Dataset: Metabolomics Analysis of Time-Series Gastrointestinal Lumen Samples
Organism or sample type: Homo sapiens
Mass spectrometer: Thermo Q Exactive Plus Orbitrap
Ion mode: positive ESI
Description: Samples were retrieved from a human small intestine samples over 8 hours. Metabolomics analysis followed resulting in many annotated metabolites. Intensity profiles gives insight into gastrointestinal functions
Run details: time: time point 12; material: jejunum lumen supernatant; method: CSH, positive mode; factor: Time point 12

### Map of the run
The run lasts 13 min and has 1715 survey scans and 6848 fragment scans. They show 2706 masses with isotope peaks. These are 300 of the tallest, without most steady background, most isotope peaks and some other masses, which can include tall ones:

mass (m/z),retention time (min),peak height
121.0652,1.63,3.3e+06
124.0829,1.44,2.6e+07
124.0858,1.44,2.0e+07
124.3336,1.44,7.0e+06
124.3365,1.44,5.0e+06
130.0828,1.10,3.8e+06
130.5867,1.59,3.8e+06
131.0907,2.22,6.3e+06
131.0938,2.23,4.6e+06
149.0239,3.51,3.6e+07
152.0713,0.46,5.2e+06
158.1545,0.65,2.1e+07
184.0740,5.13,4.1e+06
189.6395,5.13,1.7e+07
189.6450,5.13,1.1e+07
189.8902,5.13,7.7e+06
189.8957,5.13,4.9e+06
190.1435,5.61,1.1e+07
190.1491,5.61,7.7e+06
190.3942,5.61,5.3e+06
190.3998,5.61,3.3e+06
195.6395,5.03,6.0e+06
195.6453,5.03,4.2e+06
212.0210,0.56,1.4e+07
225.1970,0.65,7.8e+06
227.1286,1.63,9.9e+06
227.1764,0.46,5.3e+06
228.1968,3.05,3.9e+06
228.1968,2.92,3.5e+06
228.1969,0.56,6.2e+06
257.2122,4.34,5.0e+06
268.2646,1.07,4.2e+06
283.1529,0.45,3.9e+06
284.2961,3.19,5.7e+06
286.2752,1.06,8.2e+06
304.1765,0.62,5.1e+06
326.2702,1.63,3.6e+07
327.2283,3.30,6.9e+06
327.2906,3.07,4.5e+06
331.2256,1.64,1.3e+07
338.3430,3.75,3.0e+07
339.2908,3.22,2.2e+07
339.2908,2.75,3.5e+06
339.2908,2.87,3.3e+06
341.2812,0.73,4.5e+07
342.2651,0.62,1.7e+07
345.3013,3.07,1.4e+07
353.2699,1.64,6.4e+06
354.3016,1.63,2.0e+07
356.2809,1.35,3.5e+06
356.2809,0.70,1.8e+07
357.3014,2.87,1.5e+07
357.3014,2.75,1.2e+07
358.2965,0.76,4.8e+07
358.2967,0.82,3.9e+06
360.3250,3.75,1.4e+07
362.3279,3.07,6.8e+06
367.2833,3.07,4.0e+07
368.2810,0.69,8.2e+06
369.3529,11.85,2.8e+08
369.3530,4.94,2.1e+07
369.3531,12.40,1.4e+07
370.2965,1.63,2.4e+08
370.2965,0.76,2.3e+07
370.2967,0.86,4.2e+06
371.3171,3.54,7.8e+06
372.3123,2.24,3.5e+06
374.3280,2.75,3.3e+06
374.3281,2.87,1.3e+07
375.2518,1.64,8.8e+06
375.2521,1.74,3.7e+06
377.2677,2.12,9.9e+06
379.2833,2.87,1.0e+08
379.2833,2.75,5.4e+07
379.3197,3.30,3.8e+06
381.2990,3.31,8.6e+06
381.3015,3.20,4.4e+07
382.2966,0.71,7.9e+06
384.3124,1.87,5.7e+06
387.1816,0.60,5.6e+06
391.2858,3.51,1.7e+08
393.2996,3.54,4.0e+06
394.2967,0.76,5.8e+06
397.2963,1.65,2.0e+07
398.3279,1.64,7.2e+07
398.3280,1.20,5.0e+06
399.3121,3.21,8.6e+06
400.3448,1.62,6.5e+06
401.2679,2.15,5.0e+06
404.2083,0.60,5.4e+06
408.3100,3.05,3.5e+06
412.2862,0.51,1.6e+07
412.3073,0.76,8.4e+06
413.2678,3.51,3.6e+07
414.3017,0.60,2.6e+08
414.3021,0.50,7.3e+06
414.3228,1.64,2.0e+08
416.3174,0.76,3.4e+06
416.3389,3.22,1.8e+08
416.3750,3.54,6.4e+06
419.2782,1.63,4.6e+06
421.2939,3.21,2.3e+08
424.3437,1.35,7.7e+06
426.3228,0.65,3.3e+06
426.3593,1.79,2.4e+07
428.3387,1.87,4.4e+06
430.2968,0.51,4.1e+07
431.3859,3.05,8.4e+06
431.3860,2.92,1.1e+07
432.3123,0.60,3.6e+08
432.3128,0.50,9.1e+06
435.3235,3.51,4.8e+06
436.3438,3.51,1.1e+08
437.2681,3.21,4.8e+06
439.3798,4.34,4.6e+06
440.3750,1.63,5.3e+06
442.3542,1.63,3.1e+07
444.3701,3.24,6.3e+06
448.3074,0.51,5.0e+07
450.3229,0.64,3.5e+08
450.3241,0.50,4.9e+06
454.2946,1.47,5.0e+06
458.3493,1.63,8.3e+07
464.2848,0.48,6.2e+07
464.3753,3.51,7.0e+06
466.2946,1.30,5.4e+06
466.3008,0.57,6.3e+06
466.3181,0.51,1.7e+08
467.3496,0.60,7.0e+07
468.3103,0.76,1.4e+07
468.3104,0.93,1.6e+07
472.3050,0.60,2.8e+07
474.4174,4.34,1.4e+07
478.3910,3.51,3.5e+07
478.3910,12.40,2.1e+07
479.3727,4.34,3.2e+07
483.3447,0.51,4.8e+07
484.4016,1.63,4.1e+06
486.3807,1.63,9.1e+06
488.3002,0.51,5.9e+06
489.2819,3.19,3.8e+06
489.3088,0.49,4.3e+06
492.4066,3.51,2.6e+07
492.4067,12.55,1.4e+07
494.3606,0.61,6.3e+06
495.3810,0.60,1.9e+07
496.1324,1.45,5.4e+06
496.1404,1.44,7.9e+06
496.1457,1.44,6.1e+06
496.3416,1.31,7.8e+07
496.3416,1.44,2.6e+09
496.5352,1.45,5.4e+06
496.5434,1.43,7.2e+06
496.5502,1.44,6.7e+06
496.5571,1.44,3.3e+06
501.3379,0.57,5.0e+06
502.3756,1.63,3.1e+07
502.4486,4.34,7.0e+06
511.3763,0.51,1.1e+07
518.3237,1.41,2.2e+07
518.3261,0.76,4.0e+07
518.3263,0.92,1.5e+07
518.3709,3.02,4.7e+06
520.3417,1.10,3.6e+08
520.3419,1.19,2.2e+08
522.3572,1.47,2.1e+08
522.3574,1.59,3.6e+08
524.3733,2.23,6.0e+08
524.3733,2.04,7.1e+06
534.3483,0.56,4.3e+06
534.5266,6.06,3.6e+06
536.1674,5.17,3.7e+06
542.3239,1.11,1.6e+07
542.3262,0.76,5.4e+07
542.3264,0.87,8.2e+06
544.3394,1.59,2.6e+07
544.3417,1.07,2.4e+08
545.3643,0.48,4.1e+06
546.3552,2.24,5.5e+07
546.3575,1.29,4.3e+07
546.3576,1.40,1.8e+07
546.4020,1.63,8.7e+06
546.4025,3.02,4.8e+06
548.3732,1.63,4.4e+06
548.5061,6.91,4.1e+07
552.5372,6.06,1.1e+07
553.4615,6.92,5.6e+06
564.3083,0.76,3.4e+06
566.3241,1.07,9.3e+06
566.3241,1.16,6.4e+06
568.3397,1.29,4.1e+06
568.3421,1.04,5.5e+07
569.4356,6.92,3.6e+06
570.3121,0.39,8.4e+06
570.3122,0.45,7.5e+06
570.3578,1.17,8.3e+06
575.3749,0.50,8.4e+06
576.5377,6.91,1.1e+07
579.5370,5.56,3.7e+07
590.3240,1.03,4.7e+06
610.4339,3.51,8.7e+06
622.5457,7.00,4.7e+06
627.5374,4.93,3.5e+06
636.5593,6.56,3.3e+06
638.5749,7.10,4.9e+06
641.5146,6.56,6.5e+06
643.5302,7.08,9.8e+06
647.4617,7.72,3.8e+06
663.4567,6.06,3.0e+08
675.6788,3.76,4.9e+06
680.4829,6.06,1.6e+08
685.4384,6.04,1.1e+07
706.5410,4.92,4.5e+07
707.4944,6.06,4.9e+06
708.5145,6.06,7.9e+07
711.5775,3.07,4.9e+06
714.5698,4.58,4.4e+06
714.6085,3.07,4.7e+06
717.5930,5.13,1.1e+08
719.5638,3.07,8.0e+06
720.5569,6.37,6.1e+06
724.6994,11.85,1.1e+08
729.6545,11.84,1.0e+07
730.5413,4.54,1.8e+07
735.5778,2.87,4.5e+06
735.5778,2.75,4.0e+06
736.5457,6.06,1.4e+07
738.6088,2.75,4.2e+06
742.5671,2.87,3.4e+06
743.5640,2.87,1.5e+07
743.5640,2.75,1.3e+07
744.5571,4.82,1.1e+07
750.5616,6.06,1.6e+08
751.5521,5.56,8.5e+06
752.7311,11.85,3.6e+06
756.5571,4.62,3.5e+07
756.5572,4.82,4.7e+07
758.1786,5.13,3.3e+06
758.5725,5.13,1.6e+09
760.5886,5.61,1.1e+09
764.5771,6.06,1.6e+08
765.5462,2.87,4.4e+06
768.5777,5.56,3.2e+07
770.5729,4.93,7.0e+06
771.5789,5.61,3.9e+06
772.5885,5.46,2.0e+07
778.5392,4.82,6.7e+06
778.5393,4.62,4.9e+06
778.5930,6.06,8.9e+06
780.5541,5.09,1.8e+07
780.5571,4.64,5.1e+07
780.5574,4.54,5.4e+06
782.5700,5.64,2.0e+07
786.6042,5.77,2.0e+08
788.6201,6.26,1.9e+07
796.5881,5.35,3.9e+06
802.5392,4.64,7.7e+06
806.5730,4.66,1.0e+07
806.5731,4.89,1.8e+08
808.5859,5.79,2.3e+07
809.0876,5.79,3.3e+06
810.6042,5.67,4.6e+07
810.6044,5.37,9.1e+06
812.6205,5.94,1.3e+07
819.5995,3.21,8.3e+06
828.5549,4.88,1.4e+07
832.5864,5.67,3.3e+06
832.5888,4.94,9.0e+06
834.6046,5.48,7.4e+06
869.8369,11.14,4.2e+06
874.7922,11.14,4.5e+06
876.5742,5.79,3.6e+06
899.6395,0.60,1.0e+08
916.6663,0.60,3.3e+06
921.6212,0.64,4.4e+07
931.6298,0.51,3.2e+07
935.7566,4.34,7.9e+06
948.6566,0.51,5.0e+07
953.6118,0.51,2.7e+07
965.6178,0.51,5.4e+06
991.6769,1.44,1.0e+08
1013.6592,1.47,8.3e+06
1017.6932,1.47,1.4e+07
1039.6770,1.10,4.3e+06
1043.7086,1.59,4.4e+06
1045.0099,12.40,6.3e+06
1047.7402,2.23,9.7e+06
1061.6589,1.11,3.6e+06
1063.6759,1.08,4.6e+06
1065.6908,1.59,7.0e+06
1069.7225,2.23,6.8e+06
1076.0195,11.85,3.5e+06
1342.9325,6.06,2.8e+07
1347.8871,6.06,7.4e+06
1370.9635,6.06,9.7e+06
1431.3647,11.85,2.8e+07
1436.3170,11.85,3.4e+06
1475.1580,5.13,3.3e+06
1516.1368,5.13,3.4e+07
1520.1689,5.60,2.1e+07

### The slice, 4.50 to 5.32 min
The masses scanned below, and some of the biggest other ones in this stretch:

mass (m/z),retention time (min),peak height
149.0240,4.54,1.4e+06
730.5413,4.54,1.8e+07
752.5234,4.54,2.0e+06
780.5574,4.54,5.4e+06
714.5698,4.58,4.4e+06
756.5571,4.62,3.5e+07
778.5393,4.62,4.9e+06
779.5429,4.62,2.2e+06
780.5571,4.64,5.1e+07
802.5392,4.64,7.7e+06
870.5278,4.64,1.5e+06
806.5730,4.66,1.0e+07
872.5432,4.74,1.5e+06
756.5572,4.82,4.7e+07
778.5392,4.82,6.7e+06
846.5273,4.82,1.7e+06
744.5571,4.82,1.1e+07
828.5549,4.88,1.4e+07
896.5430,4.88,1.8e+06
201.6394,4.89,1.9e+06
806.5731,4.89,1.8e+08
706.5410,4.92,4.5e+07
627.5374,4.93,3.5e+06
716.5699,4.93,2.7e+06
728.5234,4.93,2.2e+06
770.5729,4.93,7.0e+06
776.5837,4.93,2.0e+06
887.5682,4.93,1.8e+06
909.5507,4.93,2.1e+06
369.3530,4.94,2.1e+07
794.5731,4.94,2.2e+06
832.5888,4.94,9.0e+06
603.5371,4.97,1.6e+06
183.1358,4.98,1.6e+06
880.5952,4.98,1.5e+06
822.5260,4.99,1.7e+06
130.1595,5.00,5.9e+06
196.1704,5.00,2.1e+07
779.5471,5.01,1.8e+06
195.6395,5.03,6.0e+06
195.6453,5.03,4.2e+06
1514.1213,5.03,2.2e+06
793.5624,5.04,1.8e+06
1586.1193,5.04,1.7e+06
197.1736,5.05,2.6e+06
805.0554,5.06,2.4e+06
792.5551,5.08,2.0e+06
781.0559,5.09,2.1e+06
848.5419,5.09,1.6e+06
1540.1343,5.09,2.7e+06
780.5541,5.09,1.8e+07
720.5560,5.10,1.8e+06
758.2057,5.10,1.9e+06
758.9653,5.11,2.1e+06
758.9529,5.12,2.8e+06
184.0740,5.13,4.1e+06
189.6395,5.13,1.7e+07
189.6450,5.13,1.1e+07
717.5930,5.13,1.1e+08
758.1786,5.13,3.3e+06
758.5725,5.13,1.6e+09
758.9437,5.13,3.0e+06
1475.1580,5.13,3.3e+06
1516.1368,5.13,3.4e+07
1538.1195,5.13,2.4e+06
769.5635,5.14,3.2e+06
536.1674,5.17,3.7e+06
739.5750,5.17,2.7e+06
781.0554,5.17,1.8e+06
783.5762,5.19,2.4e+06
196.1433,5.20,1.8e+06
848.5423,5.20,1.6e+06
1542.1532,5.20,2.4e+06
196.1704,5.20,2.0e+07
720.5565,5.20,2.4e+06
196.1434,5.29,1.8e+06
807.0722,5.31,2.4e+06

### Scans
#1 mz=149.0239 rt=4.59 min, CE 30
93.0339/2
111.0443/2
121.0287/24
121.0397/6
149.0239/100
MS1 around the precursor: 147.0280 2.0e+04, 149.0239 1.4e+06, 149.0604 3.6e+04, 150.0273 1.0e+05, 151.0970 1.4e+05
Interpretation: The ion is C8H5O3+. Possibly formed in the source. (p = 1.00).
Peaks:
  149.0239 precursor
  121.0287 C7H5O2+
  93.0339 C6H5O+

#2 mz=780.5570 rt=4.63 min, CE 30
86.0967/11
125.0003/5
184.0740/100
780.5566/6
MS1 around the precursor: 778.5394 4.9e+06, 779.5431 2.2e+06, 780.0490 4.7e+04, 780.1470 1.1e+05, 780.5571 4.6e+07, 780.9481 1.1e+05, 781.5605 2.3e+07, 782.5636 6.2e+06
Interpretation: Ion C44H79NO8P+, likely [M+H]+ of C44H78NO8P; structure open. (p = 1.00). Likely class: Glycerophospholipids.
Peaks:
  780.5566 precursor
  184.0740 C5H15NO4P+
  125.0003 C2H6O4P+
  86.0967 C5H12N+

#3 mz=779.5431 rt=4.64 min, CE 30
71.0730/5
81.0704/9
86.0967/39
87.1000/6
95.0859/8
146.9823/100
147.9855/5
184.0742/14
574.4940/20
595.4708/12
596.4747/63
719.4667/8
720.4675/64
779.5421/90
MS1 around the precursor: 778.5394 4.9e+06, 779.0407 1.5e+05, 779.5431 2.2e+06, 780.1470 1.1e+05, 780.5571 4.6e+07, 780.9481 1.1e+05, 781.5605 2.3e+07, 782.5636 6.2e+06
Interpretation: Likely the lipid PC 34:3 (C42H78NO8P, [M+Na]+). The selected precursor is its M+1 isotope peak. (p = 0.88)

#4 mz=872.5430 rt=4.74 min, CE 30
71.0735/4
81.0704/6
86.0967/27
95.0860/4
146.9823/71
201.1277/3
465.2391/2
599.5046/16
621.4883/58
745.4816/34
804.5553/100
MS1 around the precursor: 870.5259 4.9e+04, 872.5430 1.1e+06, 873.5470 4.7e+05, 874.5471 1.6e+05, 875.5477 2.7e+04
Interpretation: Low-mass fragments fit 86.0967 C5H12N+, 81.0704 C6H9+. Often a marker: 86.0967 (leucine or isoleucine immonium); isomers are possible.

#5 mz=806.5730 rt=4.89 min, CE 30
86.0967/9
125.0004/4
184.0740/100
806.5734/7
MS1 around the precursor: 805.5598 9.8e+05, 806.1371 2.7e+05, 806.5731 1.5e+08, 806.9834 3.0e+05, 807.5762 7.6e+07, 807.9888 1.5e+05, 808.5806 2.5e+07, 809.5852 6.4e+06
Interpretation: Lipid PC 38:6 (C46H80NO8P, [M+H]+); chains and positions are not fixed. (p = 0.97).
Peaks:
  806.5734 precursor
  184.0740 C5H15NO4P+
  125.0004 C2H6O4P+
  86.0967 C5H12N+

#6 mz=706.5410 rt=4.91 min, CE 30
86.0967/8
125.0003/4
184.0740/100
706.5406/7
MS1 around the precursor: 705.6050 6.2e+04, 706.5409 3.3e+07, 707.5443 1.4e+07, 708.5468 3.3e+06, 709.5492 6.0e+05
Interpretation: Ion C38H77NO8P+, likely [M+H]+ of C38H76NO8P; structure open. (p = 0.96). Likely class: Glycerophospholipids.
Peaks:
  706.5406 precursor
  184.0740 C5H15NO4P+
  86.0967 C5H12N+

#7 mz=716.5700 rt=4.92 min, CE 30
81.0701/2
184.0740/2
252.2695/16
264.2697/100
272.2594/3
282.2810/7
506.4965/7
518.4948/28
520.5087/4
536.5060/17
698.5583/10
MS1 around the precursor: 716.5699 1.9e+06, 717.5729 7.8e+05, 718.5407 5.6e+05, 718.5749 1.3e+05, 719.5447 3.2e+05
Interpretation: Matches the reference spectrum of HexCer 34:1;O3: C40H77NO9, ion [M+H]+. (hexosylceramide).
Peaks:
  698.5583 C40H76NO8+
  536.5060 C34H66NO3+
  506.4965 C33H64NO2+
  282.2810 C18H36NO+
  272.2594 C16H34NO2+
  264.2697 C18H34N+
  252.2695 C17H34N+

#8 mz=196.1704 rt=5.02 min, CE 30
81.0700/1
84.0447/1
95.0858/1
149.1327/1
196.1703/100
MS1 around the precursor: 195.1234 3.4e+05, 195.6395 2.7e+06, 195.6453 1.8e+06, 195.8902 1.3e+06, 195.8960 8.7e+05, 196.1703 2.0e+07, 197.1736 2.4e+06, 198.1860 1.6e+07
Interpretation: The ion is C12H22NO+. (p = 0.99).
Peaks:
  196.1703 precursor
  149.1327 C11H17+
  95.0858 C7H11+
  84.0447 C4H6NO+
  81.0700 C6H9+

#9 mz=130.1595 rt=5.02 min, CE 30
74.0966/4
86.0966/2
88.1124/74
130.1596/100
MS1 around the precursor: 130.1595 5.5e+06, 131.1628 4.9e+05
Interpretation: The ion is C8H20N+. (p = 1.00). Likely class: Organonitrogen compounds.
Peaks:
  130.1596 precursor
  88.1124 C5H14N+
  74.0966 C4H12N+

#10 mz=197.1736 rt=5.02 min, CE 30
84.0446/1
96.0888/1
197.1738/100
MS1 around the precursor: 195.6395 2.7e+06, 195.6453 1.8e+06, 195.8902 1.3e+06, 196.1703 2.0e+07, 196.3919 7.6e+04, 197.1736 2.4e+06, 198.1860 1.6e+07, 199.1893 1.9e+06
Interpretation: The ion is C12H22NO+. The selected precursor is its M+1 isotope peak. (p = 0.97)

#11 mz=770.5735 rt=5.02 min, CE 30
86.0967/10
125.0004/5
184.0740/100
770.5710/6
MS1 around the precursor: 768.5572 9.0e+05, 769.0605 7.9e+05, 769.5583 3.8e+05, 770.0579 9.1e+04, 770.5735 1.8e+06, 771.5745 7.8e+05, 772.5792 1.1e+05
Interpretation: Ion C43H81NO8P+, likely [M+H]+ of C43H80NO8P; structure open. (p = 0.98). Likely class: Glycerophospholipids.
Peaks:
  770.5710 precursor
  184.0740 C5H15NO4P+
  125.0004 C2H6O4P+
  86.0967 C5H12N+

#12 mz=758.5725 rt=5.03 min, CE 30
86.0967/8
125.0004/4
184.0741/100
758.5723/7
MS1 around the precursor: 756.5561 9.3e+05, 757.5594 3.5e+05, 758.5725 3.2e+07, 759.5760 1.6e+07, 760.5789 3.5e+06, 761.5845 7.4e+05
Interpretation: Lipid PC 34:2 (C42H80NO8P, [M+H]+); chains and positions are not fixed. (p = 0.99).
Peaks:
  758.5723 precursor
  184.0741 C5H15NO4P+
  125.0004 C2H6O4P+
  86.0967 C5H12N+

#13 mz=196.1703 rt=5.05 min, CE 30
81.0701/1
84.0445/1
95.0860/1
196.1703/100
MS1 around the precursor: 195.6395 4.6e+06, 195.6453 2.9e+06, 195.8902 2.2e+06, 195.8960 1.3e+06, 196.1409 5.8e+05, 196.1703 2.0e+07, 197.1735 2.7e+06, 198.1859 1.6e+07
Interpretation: The ion is C12H22NO+. (p = 1.00).
Peaks:
  196.1703 precursor
  95.0860 C7H11+
  84.0445 C4H6NO+
  81.0701 C6H9+

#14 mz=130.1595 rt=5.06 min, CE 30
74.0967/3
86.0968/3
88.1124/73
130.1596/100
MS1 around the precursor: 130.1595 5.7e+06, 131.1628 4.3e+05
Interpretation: The ion is C8H20N+. (p = 1.00). Likely class: Organonitrogen compounds.
Peaks:
  130.1596 precursor
  88.1124 C5H14N+

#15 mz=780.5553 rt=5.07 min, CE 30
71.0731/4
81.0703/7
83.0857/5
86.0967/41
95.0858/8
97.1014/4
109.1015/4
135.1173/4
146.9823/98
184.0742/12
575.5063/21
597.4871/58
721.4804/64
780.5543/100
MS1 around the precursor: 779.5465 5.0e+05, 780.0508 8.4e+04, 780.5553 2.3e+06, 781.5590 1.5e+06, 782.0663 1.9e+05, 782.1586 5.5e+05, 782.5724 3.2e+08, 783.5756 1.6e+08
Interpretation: Ion C42H80NNaO8P+, likely [M+Na]+ of C42H80NO8P; structure open. (p = 0.98). Likely class: Glycerophospholipids.
Peaks:
  780.5543 precursor
  721.4804 C39H71NaO8P+
  575.5063 C37H67O4+
  146.9823 C2H5NaO4P+
  109.1015 C8H13+
  97.1014 C7H13+
  95.0858 C7H11+
  86.0967 C5H12N+
  83.0857 C6H11+
  81.0703 C6H9+

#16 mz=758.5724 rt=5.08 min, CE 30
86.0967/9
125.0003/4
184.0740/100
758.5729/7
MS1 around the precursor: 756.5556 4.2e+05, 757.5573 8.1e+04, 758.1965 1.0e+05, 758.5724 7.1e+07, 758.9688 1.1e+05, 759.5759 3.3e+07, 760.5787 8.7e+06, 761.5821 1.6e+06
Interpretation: Elutes with scan 15, and the two masses fit one molecule, C42H80NO8P, as [M+Na]+ there and [M+H]+ here. Lipid PC 34:2 (C42H80NO8P, [M+H]+); chains and positions are not fixed. (p = 0.99).
Peaks:
  758.5729 precursor
  184.0740 C5H15NO4P+
  125.0003 C2H6O4P+
  86.0967 C5H12N+

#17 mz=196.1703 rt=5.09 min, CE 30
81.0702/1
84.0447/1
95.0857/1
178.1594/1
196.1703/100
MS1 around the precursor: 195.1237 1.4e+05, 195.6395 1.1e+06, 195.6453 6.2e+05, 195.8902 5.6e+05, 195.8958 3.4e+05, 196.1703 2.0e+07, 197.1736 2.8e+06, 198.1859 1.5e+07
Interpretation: The ion is C12H22NO+. (p = 0.99).
Peaks:
  196.1703 precursor
  178.1594 C12H20N+
  95.0857 C7H11+
  84.0447 C4H6NO+
  81.0702 C6H9+

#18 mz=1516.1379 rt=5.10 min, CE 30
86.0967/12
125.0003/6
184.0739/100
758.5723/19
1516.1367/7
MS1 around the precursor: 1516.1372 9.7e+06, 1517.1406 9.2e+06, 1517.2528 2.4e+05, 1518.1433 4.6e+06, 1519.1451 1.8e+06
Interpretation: Appears at about the same time as scan 12, and the two masses fit one molecule, C42H80NO8P, as [M+H]+ there and [2M+H]+ here. Lipid PC 34:2 (C42H80NO8P, [2M+H]+); chains and positions are not fixed. Another ion of the same compound would help confirm this. (p = 0.93).
Peaks:
  1516.1367 precursor
  184.0739 C5H15NO4P+
  125.0003 C2H6O4P+
  86.0967 C5H12N+

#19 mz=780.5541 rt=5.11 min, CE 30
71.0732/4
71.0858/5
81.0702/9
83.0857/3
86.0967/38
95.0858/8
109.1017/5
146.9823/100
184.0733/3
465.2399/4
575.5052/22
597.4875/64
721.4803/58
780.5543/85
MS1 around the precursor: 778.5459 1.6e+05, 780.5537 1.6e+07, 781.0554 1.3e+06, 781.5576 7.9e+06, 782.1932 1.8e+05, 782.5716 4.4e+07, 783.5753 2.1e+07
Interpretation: Ion C42H80NNaO8P+, likely [M+Na]+ of C42H80NO8P; structure open. (p = 0.99). Likely class: Glycerophospholipids.
Peaks:
  780.5543 precursor
  721.4803 C39H71NaO8P+
  575.5052 C37H67O4+
  465.2399 C23H39NaO6P+
  146.9823 C2H5NaO4P+
  109.1017 C8H13+
  95.0858 C7H11+
  86.0967 C5H12N+
  81.0702 C6H9+
  71.0858 C5H11+

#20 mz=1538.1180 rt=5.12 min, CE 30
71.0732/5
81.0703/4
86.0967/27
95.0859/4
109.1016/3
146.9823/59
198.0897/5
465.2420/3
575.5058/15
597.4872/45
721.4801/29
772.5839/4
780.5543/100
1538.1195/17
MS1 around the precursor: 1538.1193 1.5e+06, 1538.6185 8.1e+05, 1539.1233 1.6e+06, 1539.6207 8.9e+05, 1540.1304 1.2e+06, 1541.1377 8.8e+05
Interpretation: Appears at about the same time as scan 12, and together they fit one molecule, C42H80NO8P, as [M+H]+ there and [2M+Na]+ here. That would make the ion C84H160N2NaO16P2+.

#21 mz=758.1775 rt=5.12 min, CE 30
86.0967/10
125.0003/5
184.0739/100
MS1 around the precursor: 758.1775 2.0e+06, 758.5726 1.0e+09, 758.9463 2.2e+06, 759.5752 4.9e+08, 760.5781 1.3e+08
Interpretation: Likely multiply charged ion. Another ion of the same compound would help confirm this. (p = 0.90) The spectrum may be mixed.

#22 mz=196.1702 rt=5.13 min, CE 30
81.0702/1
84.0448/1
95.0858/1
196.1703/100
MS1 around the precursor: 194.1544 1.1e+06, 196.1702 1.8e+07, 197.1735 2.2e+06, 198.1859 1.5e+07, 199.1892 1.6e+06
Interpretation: The ion is C12H22NO+. (p = 1.00).
Peaks:
  196.1703 precursor
  95.0858 C7H11+
  84.0448 C4H6NO+
  81.0702 C6H9+

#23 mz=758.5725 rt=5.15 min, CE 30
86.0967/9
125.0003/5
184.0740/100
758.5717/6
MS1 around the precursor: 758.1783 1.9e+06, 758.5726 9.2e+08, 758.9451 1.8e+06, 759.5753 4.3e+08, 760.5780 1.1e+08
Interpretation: Comes out with scan 15, and the two masses fit one molecule, C42H80NO8P, as [M+Na]+ there and [M+H]+ here. Lipid PC 34:2 (C42H80NO8P, [M+H]+); chains and positions are not fixed. (p = 0.99).
Peaks:
  758.5717 precursor
  184.0740 C5H15NO4P+
  125.0003 C2H6O4P+
  86.0967 C5H12N+

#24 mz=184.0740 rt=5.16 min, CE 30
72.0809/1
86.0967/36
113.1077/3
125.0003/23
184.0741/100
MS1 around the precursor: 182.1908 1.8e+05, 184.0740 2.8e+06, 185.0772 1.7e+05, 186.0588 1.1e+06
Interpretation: Comes out with scan 12, which has this ion among its fragments, so it may be a piece broken off in the ion source. From this scan alone: The ion is C5H15NO4P+. (p = 1.00).
Peaks:
  184.0741 precursor
  125.0003 C2H6O4P+
  86.0967 C5H12N+

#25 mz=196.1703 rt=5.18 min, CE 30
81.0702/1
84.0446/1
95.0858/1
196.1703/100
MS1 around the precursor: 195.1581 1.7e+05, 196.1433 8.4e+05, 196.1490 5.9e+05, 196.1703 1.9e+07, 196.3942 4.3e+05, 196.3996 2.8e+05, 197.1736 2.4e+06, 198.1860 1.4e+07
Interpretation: The ion is C12H22NO+. (p = 1.00).
Peaks:
  196.1703 precursor
  95.0858 C7H11+
  84.0446 C4H6NO+
  81.0702 C6H9+

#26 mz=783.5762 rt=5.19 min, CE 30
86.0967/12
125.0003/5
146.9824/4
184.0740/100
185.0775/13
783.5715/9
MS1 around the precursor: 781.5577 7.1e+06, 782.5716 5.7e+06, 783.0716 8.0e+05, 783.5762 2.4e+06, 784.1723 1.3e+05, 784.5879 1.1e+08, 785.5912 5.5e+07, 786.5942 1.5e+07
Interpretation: Ion formula probably C42H82NNaO8P+. The selected precursor is its M+1 isotope peak. (p = 0.71)

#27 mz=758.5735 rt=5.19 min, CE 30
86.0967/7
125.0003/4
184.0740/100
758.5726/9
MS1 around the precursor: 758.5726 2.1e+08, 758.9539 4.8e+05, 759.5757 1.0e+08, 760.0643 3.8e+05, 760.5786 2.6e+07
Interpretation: Elutes with scan 15, and the two masses fit one molecule, C42H80NO8P, as [M+Na]+ there and [M+H]+ here. Lipid PC 34:2 (C42H80NO8P, [M+H]+); chains and positions are not fixed. (p = 0.99).
Peaks:
  758.5726 precursor
  184.0740 C5H15NO4P+
  86.0967 C5H12N+

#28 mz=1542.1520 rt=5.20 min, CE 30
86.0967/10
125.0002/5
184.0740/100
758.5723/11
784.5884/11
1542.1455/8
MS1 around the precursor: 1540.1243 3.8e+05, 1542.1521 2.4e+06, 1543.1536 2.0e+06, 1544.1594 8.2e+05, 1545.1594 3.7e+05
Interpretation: Tentatively the lipid PC 34:1 (C42H82NO8P, [2M+Na]+). Another ion of the same compound would help confirm this. (p = 0.60).
Peaks:
  1542.1455 precursor
  86.0967 C5H12N+

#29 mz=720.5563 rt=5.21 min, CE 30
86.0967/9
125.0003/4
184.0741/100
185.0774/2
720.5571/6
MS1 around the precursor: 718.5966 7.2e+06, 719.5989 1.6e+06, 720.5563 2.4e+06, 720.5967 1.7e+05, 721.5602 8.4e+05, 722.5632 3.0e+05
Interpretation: phosphatidylcholine; PC 31:0; C39H78NO8P; [M+H]+.
Peaks:
  720.5571 precursor
  184.0741 C5H15NO4P+
  125.0003 C2H6O4P+
  86.0967 C5H12N+

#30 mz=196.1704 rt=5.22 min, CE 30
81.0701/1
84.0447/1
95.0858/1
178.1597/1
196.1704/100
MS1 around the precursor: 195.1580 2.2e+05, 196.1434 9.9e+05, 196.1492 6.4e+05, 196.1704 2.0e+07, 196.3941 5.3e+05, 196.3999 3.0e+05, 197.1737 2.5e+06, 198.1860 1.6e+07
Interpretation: The ion is C12H22NO+. (p = 0.99).
Peaks:
  196.1704 precursor
  178.1597 C12H20N+
  95.0858 C7H11+
  84.0447 C4H6NO+
  81.0701 C6H9+

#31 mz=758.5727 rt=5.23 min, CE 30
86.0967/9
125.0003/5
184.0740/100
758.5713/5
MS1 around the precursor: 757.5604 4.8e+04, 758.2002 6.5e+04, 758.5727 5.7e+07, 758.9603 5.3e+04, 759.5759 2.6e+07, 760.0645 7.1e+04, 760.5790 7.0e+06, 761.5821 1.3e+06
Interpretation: Elutes with scan 15, and together they fit one molecule, C42H80NO8P, as [M+Na]+ there and [M+H]+ here. [M+H]+ of PC 34:2, C42H80NO8P (rule-based lipid annotation). Only the total of carbons and double bonds is known.
Peaks:
  758.5713 precursor
  184.0740 C5H15NO4P+
  125.0003 C2H6O4P+
  86.0967 C5H12N+

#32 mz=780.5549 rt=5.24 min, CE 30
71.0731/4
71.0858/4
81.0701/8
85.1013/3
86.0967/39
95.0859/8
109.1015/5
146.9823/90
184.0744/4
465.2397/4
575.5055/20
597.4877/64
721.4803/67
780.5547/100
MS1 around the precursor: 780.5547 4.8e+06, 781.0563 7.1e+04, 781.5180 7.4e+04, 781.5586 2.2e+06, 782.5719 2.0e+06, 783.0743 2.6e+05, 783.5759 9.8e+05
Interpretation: Ion C42H80NNaO8P+, likely [M+Na]+ of C42H80NO8P; structure open. (p = 0.99). Likely class: Glycerophospholipids.
Peaks:
  780.5547 precursor
  721.4803 C39H71NaO8P+
  575.5055 C37H67O4+
  465.2397 C23H39NaO6P+
  146.9823 C2H5NaO4P+
  109.1015 C8H13+
  95.0859 C7H11+
  86.0967 C5H12N+
  81.0701 C6H9+
  71.0858 C5H11+

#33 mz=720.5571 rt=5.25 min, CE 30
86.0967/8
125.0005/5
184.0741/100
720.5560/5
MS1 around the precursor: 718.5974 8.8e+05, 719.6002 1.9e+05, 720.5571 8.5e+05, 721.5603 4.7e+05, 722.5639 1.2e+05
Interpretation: The ion is C39H79NO8P+. (p = 1.00). Likely class: Glycerophospholipids.
Peaks:
  720.5560 precursor
  184.0741 C5H15NO4P+
  125.0005 C2H6O4P+
  86.0967 C5H12N+

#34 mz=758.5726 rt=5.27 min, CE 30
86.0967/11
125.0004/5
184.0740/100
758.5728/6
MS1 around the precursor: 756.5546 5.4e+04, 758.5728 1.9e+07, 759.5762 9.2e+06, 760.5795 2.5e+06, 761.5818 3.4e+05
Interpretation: This mass peaks at the same time as that of scan 15, and the two masses fit one molecule, C42H80NO8P, as [M+Na]+ there and [M+H]+ here. Lipid PC 34:2 (C42H80NO8P, [M+H]+); chains and positions are not fixed. (p = 0.99).
Peaks:
  758.5728 precursor
  184.0740 C5H15NO4P+
  125.0004 C2H6O4P+
  86.0967 C5H12N+

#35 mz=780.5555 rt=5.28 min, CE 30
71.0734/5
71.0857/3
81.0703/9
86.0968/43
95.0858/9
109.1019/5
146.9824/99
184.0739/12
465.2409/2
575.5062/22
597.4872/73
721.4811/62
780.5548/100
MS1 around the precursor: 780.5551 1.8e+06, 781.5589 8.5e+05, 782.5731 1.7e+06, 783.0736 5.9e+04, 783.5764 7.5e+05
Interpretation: Ion C42H80NNaO8P+, likely [M+Na]+ of C42H80NO8P; structure open. (p = 0.99). Likely class: Glycerophospholipids.
Peaks:
  780.5548 precursor
  721.4811 C39H71NaO8P+
  575.5062 C37H67O4+
  146.9824 C2H5NaO4P+
  109.1019 C8H13+
  95.0858 C7H11+
  86.0968 C5H12N+
  81.0703 C6H9+

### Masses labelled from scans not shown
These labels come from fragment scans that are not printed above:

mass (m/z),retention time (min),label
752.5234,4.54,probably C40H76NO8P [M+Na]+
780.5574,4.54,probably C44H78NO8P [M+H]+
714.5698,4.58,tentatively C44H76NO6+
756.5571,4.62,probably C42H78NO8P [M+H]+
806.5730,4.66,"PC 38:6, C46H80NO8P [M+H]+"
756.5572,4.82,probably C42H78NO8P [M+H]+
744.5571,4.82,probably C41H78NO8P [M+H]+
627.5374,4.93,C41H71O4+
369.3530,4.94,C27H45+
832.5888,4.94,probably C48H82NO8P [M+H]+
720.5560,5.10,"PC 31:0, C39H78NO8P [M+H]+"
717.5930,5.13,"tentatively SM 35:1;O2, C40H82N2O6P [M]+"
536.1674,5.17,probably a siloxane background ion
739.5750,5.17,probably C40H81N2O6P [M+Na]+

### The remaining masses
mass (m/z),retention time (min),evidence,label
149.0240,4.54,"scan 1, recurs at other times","C8H5O3+ (perhaps background, or a peak's tail)"
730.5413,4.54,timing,probably [M+H]+ of the molecule that gives 752.5234 (C40H76NO8P)
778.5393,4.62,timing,probably [M+Na]+ of the molecule that gives 756.5571 (C42H78NO8P)
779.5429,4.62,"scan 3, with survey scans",probably an isotope peak of 778.5393
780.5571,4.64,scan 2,probably C44H78NO8P [M+H]+
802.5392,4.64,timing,probably [M+Na]+ of the molecule that gives 780.5571 (C44H78NO8P)
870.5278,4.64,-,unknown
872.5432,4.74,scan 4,unknown
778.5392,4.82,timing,probably [M+Na]+ of the molecule that gives 756.5572 (C42H78NO8P)
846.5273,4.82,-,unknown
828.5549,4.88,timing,probably [M+Na]+ of the molecule that gives 806.5731 (PC 38:6)
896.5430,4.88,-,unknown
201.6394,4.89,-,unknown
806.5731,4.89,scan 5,"PC 38:6, C46H80NO8P [M+H]+"
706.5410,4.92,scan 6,probably C38H76NO8P [M+H]+
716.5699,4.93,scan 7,"putatively HexCer 34:1;O3, C40H77NO9 [M+H]+"
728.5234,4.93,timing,probably [M+Na]+ of the molecule that gives 706.5410 (C38H76NO8P)
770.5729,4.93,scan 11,probably C43H80NO8P [M+H]+
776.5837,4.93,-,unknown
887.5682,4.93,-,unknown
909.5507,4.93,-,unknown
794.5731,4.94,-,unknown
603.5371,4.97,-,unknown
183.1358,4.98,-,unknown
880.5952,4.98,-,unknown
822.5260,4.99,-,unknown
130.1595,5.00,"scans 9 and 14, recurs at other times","C8H20N+ (perhaps background, or a peak's tail)"
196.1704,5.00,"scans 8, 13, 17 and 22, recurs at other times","C12H22NO+ (perhaps background, or a peak's tail)"
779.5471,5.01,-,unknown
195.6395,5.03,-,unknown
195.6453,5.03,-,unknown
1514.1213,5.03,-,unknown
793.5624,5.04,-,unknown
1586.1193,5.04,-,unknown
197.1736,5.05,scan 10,perhaps an isotope peak of C12H22NO+
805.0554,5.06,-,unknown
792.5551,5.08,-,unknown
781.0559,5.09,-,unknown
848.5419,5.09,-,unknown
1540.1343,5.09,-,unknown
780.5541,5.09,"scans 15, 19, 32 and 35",probably C42H80NO8P [M+Na]+
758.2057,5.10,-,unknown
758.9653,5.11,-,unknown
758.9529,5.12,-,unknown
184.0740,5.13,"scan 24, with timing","C5H15NO4P+, probably an in-source fragment of the molecule that gives 758.5725 (PC 34:2)"
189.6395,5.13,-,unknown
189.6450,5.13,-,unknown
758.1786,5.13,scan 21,probably a multiply charged ion
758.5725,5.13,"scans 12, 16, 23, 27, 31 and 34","PC 34:2, C42H80NO8P [M+H]+"
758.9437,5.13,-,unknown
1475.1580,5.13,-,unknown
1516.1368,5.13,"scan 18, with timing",probably [2M+H]+ of the molecule that gives 758.5725 (PC 34:2)
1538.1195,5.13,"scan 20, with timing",probably [2M+Na]+ of the molecule that gives 758.5725 (PC 34:2)
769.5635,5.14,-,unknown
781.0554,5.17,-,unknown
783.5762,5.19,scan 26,perhaps an isotope peak of C42H82NNaO8P+
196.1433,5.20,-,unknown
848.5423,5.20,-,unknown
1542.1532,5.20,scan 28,"tentatively PC 34:1, C42H82NO8P [2M+Na]+"
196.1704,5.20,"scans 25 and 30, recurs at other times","C12H22NO+ (perhaps background, or a peak's tail)"
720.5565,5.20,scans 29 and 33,"PC 31:0, C39H78NO8P [M+H]+"
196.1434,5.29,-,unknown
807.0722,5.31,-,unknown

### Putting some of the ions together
- At 4.54 min, 2 masses probably come from one molecule, C40H76NO8P: 752.5234 [M+Na]+ and 730.5413 [M+H]+.
- At 4.62 min, 2 masses probably come from one molecule, C42H78NO8P: 756.5571 [M+H]+ and 778.5393 [M+Na]+.
- At 4.64 min, 2 masses probably come from one molecule, C44H78NO8P: 780.5571 [M+H]+ and 802.5392 [M+Na]+.
- At 4.82 min, 2 masses probably come from one molecule, C42H78NO8P: 756.5572 [M+H]+ and 778.5392 [M+Na]+.
- At 4.89 min, 2 masses probably come from one molecule, PC 38:6 (C46H80NO8P): 806.5731 [M+H]+ and 828.5549 [M+Na]+.
- At 4.92 min, 2 masses probably come from one molecule, C38H76NO8P: 706.5410 [M+H]+ and 728.5234 [M+Na]+.
- At 5.13 min, 4 masses probably come from one molecule, PC 34:2 (C42H80NO8P): 758.5725 [M+H]+, 1516.1368 [2M+H]+, 1538.1195 [2M+Na]+ and 184.0740 fragment.